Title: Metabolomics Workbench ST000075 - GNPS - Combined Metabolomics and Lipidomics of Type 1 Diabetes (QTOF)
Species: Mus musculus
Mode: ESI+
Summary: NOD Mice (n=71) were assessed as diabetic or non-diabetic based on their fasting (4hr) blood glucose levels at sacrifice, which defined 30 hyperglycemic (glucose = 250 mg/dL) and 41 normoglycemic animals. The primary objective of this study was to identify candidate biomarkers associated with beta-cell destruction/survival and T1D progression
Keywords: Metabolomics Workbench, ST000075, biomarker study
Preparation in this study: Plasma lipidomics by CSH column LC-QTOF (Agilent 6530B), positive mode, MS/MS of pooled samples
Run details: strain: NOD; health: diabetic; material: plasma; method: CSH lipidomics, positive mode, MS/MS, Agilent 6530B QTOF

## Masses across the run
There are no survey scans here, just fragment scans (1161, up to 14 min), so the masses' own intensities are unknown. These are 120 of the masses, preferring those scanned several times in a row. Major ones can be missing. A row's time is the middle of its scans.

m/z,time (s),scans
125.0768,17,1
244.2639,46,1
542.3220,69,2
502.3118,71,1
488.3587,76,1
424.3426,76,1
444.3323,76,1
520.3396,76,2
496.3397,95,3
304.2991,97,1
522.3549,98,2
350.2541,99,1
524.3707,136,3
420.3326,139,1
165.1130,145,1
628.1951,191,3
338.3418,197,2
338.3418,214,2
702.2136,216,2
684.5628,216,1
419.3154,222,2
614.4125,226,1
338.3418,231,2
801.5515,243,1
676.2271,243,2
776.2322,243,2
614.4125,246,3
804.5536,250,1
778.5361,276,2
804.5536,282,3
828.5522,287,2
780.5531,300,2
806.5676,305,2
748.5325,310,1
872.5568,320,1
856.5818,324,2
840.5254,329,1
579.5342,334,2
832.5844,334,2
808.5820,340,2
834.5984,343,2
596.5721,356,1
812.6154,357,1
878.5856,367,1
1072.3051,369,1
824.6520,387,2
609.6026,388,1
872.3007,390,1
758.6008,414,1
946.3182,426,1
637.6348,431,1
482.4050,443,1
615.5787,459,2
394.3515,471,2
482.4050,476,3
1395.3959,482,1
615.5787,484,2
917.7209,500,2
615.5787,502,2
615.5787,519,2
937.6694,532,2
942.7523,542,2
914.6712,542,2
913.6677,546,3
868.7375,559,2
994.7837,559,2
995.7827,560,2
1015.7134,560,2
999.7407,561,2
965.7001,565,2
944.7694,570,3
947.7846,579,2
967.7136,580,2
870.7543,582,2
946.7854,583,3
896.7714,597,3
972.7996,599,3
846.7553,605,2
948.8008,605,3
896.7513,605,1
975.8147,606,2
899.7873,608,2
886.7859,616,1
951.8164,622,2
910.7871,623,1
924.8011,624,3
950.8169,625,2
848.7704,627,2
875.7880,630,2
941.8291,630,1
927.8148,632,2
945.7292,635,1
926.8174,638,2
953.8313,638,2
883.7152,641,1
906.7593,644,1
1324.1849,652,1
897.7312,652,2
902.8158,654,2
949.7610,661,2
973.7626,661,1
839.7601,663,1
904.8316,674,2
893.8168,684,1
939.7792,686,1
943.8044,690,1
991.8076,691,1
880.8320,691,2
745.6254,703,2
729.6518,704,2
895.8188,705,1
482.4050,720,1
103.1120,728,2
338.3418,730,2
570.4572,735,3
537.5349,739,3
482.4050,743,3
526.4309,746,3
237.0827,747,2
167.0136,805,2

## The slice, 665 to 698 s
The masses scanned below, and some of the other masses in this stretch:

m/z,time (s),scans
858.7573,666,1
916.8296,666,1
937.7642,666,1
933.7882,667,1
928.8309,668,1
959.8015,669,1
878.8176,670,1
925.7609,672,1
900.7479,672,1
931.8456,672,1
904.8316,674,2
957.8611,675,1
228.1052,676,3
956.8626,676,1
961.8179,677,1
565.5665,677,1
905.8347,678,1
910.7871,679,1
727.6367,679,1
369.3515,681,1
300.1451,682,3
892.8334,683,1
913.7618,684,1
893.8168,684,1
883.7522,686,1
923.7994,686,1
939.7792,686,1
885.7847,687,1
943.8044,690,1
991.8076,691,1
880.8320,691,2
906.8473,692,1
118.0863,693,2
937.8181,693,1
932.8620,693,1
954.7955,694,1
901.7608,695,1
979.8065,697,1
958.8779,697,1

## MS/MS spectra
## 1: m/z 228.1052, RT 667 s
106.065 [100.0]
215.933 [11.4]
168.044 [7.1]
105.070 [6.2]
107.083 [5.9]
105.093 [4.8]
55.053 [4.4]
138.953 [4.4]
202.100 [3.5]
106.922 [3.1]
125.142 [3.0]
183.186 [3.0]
Ion C11H18NO2S+, likely [M+H]+ of C11H17NO2S; structure open. Estimated probability 0.80.
Fragment ions:
  106.065 C7H8N+
  105.070 C8H9+

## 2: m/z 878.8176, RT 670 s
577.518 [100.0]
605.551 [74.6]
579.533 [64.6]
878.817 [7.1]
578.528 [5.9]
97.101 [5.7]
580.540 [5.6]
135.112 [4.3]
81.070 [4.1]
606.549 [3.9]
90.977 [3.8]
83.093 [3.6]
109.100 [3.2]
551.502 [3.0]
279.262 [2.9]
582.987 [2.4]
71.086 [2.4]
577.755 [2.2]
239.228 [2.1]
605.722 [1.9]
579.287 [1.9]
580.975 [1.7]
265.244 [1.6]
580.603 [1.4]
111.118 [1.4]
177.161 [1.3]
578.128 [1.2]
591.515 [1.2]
Level 3: TG 52:1 | C55H104O6 | [M+NH4]+.
Fragment ions:
  878.817 C55H108NO6+ (precursor)
  605.551 C39H73O4+
  579.533 C37H71O4+
  577.518 C37H69O4+
  97.101 C7H13+
  81.070 C6H9+

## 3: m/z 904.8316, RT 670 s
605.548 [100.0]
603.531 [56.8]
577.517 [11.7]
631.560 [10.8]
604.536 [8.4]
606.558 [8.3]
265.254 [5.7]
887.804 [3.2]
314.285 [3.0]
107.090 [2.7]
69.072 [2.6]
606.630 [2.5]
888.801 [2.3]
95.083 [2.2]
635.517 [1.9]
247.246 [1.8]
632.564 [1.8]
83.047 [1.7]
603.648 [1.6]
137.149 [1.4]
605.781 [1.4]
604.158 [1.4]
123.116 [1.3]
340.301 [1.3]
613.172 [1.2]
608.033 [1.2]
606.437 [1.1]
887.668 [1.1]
Lipid: TG 54:2 (C57H106O6, [M+NH4]+).
Fragment ions:
  605.548 C39H73O4+
  603.531 C39H71O4+
  577.517 C37H69O4+

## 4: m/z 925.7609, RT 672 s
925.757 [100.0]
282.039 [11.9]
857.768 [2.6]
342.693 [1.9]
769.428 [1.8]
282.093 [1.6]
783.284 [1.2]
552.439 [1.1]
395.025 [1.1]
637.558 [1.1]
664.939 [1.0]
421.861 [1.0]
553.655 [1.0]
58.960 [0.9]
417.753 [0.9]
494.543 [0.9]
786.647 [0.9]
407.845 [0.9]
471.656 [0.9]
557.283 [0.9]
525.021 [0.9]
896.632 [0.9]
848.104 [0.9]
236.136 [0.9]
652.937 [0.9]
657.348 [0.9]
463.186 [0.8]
Appears at about the same time as scan 3, and the two masses fit one molecule, C57H106O6, as [M+NH4]+ there and [M+K]+ here. So this ion is probably C57H106KO6+.

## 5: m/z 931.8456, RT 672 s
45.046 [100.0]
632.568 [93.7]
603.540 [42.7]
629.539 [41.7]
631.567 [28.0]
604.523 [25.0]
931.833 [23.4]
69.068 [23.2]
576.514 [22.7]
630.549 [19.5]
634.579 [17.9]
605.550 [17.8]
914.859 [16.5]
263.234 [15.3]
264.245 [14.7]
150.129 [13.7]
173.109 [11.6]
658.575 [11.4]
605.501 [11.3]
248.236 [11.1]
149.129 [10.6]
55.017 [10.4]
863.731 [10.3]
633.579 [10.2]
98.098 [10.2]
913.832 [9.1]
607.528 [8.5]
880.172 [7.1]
Fragments with one fitting formula: 149.129 C6H17N2O2+, 55.017 C3H3O+. No formula scored well. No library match.

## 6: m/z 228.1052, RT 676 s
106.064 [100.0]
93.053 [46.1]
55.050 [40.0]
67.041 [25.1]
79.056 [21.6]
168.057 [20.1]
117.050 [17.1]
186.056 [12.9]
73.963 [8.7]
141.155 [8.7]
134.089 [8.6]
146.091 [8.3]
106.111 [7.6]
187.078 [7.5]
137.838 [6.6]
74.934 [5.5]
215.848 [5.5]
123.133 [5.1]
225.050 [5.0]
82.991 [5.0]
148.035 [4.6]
Ion formula probably C11H18NO2S+. This scan alone may not settle the call. Some main peaks are unassigned, so the spectrum may be mixed.

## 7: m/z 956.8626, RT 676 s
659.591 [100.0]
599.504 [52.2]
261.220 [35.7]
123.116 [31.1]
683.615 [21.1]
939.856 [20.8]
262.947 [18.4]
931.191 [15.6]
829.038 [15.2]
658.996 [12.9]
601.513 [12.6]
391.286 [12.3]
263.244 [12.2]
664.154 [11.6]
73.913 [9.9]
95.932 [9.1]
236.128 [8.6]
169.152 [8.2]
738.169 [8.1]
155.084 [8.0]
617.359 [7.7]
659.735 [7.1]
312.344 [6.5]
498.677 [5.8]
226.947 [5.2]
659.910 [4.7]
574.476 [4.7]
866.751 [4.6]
Ion formula C61H114NO6+; adduct and structure open.

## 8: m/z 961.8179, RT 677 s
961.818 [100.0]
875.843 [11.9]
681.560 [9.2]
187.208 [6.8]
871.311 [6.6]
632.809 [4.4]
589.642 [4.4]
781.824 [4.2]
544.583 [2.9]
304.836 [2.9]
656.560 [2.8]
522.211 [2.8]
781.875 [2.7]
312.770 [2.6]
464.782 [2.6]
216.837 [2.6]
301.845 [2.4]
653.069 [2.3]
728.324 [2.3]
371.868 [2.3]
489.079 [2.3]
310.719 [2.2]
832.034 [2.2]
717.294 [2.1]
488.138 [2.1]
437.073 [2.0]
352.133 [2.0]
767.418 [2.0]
Ion formula C61H110NaO6+; adduct and structure open. Another ion of the same compound would help confirm this.

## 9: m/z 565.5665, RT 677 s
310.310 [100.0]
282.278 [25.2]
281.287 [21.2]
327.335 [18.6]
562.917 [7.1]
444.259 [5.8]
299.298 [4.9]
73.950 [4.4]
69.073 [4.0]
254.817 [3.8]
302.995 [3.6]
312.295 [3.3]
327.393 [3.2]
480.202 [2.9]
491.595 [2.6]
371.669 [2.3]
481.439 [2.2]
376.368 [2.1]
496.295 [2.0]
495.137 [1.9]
Tentative formulas, best first: C36H73N2O2+, score 0.29. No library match.

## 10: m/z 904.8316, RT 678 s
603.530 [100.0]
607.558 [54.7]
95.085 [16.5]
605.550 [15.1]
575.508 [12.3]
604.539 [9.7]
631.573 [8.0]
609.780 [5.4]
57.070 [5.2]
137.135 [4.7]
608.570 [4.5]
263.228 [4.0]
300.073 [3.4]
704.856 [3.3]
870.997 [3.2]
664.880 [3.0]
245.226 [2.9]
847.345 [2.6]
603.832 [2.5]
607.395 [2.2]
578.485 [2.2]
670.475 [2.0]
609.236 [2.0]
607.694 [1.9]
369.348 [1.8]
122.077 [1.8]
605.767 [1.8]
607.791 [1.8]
[M+NH4]+ of TG 54:2, C57H106O6 (rule-based lipid annotation).
Fragment ions:
  605.550 C39H73O4+
  95.085 C7H11+
  57.070 C4H9+

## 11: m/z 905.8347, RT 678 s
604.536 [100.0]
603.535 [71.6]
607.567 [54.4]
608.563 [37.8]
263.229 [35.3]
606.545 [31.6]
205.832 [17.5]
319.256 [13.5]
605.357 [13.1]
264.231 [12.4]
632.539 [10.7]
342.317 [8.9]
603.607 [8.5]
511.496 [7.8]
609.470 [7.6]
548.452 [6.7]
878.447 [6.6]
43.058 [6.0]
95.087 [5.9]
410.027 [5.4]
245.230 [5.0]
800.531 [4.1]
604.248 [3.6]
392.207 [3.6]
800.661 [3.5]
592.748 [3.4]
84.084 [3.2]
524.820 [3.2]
Ion formula C57H110NO6+; adduct and structure open. Estimated probability 0.97. Likely class: Glycerolipids. The selected precursor is its M+1 isotope peak.

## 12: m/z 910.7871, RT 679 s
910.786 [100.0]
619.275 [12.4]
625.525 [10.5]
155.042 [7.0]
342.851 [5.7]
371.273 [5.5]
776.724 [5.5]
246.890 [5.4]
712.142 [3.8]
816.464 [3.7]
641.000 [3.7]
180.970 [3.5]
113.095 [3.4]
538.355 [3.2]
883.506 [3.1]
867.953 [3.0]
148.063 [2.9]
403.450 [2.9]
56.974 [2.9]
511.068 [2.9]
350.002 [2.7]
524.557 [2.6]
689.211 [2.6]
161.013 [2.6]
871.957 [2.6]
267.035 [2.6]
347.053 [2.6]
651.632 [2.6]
Ion formula probably C58H104NO6+.

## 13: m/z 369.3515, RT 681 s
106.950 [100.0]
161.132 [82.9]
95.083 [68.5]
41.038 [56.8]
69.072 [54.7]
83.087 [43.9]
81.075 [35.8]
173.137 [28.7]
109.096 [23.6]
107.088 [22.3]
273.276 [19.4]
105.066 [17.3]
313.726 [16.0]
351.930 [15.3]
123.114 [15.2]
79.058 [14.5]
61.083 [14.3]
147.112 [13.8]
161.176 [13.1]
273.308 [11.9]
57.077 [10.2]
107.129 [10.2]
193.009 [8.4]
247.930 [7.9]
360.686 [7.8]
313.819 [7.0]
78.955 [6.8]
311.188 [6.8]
Fragments with one fitting formula: 161.176 C7H21N4+, 161.132 C12H17+, 147.112 C6H15N2O2+, 105.066 C3H9N2O2+, 41.038 C3H5+. No formula scored well. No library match.

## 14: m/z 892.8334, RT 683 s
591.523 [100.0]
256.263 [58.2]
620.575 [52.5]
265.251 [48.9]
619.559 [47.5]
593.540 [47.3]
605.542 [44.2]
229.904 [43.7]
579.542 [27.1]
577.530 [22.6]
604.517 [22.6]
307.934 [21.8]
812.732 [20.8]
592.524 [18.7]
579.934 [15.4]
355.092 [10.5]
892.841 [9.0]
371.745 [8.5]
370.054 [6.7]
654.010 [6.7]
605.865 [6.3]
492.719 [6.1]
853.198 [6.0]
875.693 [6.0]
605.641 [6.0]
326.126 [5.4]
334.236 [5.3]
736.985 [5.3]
Ion formula C56H110NO6+; adduct and structure open.

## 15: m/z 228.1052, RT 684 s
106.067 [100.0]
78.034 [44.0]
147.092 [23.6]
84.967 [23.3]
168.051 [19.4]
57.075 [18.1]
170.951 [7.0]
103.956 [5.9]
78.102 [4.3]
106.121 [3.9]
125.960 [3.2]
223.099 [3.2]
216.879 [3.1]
Ion formula probably C11H18NO2S+. This scan alone may not settle the call. Estimated probability 0.75.
Fragment ions:
  106.067 C4H12NS+
  78.034 C5H4N+

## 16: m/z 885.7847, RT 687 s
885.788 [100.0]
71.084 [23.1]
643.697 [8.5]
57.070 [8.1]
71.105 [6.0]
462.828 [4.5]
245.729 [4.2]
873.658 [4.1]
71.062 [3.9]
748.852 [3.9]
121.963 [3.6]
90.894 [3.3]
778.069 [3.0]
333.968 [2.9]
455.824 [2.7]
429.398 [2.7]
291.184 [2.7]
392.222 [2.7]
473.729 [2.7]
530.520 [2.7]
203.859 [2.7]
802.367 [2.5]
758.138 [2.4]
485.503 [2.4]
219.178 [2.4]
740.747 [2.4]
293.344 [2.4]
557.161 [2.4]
Ion formula C55H106NaO6+; adduct and structure open. Another ion of the same compound would help confirm this.

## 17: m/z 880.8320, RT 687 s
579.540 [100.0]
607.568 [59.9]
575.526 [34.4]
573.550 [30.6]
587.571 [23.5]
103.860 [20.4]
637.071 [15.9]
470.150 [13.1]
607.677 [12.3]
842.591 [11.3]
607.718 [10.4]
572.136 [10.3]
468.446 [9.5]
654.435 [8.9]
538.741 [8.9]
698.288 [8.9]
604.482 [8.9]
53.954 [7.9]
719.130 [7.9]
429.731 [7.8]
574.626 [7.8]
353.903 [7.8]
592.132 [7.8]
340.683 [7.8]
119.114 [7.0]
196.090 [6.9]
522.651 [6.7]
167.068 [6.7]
Ion formula C55H110NO6+; adduct and structure open.

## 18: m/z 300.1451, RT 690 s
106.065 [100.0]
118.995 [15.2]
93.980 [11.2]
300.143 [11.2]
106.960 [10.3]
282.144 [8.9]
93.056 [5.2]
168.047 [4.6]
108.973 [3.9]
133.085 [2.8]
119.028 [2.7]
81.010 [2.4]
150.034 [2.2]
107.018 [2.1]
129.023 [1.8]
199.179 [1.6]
Fragments with one fitting formula: 106.065 C7H8N+. Tentative formulas, best first: C14H22NO6+, score 0.13. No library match.

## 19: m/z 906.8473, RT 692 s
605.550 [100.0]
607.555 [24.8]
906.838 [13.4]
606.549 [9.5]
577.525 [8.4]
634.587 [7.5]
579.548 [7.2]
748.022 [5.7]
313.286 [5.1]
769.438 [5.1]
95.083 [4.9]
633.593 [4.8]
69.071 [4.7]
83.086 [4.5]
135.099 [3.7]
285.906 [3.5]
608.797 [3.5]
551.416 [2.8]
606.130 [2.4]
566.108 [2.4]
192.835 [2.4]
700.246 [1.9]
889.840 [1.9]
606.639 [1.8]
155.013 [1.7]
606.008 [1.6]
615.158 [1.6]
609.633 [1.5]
Ion formula C57H112NO6+; adduct and structure open. Estimated probability 0.99.
Fragment ions:
  906.838 C57H112NO6+ (precursor)
  605.550 C39H73O4+
  83.086 C6H11+

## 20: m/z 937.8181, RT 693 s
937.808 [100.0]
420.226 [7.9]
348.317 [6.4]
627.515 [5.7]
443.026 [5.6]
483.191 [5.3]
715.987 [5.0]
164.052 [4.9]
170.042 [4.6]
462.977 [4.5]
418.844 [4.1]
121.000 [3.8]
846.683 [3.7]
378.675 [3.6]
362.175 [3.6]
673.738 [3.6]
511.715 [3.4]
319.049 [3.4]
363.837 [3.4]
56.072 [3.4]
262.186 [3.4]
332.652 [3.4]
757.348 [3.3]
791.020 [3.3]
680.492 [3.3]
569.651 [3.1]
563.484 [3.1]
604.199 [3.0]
Ion formula C59H110NaO6+; adduct and structure open. Another ion of the same compound would help confirm this.

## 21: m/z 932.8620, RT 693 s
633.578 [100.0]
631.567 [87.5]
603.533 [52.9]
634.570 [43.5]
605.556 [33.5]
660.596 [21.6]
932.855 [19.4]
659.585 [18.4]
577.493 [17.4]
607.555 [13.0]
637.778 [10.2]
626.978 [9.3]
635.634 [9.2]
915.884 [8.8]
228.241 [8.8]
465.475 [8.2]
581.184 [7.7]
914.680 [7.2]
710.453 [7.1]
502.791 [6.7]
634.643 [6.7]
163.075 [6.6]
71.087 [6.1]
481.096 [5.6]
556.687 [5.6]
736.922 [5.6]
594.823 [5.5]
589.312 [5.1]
Level 3: TG 56:2 | C59H110O6 | [M+NH4]+.
Fragment ions:
  932.855 C59H114NO6+ (precursor)
  659.585 C42H77NO4+•
  635.634 C42H83O3+
  631.567 C41H75O4+
  603.533 C39H71O4+
  163.075 C10H11O2+

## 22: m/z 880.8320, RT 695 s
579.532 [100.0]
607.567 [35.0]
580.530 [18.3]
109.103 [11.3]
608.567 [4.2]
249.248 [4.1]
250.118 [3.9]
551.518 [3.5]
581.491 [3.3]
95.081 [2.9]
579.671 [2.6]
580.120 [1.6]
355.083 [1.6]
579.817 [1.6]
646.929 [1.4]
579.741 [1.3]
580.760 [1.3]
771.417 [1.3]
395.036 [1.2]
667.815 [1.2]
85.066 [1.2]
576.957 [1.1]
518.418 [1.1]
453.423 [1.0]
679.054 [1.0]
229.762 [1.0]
Level 3: TG 52:0 | C55H106O6 | [M+NH4]+. Only the total of carbons and double bonds is known.
Fragment ions:
  607.567 C39H75O4+
  580.530 C36H70NO4+
  579.532 C37H71O4+

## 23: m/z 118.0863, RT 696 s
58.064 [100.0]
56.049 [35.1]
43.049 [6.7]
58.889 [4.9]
Ion formula C5H12NO2+; adduct and structure open. Estimated probability 1.00.
Fragment ions:
  58.064 C3H8N+
  56.049 C3H6N+

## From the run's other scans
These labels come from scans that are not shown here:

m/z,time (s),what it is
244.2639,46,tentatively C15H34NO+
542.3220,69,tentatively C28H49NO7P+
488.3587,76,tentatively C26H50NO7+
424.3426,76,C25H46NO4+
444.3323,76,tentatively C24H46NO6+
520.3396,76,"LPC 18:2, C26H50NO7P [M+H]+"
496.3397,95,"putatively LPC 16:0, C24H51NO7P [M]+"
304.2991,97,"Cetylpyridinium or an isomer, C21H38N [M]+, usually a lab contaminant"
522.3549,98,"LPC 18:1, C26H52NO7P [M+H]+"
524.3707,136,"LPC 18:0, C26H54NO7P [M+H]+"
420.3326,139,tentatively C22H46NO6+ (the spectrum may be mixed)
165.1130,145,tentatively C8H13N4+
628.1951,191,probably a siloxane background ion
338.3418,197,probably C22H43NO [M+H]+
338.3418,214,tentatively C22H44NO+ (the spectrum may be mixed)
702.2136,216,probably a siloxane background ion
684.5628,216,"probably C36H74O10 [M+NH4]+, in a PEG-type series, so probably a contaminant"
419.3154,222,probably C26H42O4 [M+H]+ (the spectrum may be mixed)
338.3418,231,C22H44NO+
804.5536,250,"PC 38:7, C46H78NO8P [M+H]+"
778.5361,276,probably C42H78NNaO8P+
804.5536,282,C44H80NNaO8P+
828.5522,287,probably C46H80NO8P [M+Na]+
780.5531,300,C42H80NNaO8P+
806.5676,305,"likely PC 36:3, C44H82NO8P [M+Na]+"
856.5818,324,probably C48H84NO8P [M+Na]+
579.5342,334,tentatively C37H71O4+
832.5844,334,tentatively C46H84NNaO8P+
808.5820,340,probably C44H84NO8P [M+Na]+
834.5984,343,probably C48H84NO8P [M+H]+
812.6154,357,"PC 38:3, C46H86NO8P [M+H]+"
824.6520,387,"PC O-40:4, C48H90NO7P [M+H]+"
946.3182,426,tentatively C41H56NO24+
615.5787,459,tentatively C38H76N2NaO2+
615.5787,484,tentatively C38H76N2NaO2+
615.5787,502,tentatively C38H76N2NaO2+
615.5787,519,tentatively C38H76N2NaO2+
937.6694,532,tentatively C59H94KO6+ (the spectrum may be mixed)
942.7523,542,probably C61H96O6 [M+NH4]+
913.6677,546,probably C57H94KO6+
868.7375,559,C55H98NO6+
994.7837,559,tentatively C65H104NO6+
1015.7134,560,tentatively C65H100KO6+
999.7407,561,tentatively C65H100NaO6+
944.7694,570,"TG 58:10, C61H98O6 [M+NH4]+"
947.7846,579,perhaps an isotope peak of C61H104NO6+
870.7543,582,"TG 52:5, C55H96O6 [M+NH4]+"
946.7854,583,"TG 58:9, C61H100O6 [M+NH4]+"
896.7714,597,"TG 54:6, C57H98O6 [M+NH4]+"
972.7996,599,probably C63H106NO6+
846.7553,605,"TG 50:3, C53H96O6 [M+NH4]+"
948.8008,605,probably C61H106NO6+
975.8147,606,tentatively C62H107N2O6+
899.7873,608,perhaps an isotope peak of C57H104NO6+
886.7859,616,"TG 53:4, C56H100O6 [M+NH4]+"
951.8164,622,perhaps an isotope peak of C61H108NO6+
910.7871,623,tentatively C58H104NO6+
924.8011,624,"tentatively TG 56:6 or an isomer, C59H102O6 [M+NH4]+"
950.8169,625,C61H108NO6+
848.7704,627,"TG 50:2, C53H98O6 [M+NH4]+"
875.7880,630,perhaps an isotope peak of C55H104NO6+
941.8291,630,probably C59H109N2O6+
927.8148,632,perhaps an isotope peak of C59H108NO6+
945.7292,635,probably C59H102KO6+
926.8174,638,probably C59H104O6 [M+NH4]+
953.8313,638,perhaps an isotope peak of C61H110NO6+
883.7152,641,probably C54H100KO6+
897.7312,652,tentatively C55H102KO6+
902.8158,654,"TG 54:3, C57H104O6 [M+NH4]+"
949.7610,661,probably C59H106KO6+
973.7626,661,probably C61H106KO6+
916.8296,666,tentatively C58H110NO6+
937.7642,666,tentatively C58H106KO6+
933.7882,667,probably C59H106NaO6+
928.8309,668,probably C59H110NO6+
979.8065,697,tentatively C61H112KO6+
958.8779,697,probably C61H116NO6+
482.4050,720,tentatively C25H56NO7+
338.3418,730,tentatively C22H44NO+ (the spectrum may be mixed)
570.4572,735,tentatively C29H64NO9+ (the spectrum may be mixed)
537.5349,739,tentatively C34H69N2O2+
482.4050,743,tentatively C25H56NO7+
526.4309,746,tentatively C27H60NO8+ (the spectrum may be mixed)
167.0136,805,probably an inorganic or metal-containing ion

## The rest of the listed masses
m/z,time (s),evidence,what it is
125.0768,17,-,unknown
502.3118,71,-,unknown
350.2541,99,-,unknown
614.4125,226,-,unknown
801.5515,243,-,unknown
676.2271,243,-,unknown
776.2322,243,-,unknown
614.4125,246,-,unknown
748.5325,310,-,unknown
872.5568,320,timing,probably [M+K]+ of the molecule that gives 856.5818 (C48H84NO8P)
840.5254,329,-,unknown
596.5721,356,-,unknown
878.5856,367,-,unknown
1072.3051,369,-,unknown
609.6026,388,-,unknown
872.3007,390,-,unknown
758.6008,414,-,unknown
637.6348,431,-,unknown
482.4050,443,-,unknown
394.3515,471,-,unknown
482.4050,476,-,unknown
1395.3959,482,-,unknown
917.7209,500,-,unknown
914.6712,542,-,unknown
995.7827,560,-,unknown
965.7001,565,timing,probably [M+K]+ of the molecule that gives 944.7694 (TG 58:10)
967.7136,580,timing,probably [M+K]+ of the molecule that gives 946.7854 (TG 58:9)
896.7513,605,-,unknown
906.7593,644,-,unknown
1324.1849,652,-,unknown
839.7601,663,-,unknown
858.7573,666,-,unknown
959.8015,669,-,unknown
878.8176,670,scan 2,"TG 52:1, C55H104O6 [M+NH4]+"
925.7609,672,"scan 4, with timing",probably [M+K]+ of the molecule that gives 904.8316 (TG 54:2)
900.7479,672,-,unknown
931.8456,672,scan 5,unknown
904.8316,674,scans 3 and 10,"TG 54:2, C57H106O6 [M+NH4]+"
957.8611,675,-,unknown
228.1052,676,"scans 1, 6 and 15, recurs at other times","probably C11H17NO2S [M+H]+ (perhaps background, or a peak's tail)"
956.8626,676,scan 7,probably C61H114NO6+
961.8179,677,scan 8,probably C61H110NaO6+
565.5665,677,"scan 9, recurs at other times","unknown (perhaps background, or a peak's tail)"
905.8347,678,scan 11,perhaps an isotope peak of C57H110NO6+
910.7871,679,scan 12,tentatively C58H104NO6+
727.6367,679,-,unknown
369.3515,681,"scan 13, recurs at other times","unknown (perhaps background, or a peak's tail)"
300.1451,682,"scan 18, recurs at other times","unknown (perhaps background, or a peak's tail)"
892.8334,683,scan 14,probably C56H110NO6+
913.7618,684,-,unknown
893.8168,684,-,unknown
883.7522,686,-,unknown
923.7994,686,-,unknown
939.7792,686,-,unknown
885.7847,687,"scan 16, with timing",probably [M+Na]+ of the molecule that gives 880.8320 (TG 52:0)
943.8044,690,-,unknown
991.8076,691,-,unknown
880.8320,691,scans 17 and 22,"TG 52:0, C55H106O6 [M+NH4]+"
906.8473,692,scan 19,C57H112NO6+
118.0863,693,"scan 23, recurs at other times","C5H12NO2+ (perhaps background, or a peak's tail)"
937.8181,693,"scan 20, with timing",probably [M+Na]+ of the molecule that gives 932.8620 (TG 56:2)
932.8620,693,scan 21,"TG 56:2, C59H110O6 [M+NH4]+"
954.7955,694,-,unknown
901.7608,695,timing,probably [M+K]+ of the molecule that gives 880.8320 (TG 52:0)
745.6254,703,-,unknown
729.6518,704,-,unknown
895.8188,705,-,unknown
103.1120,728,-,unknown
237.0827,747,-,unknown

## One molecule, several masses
- At 324 s, 2 masses probably come from one molecule, C48H84NO8P: 856.5818 [M+Na]+ and 872.5568 [M+K]+.
- At 570 s, 2 masses probably come from one molecule, TG 58:10 (C61H98O6): 944.7694 [M+NH4]+ and 965.7001 [M+K]+.
- At 583 s, 2 masses probably come from one molecule, TG 58:9 (C61H100O6): 946.7854 [M+NH4]+ and 967.7136 [M+K]+.
- At 674 s, 2 masses probably come from one molecule, TG 54:2 (C57H106O6): 904.8316 [M+NH4]+ and 925.7609 [M+K]+.
- At 691 s, 3 masses probably come from one molecule, TG 52:0 (C55H106O6): 880.8320 [M+NH4]+, 885.7847 [M+Na]+ and 901.7608 [M+K]+.
- At 693 s, 2 masses probably come from one molecule, TG 56:2 (C59H110O6): 932.8620 [M+NH4]+ and 937.8181 [M+Na]+.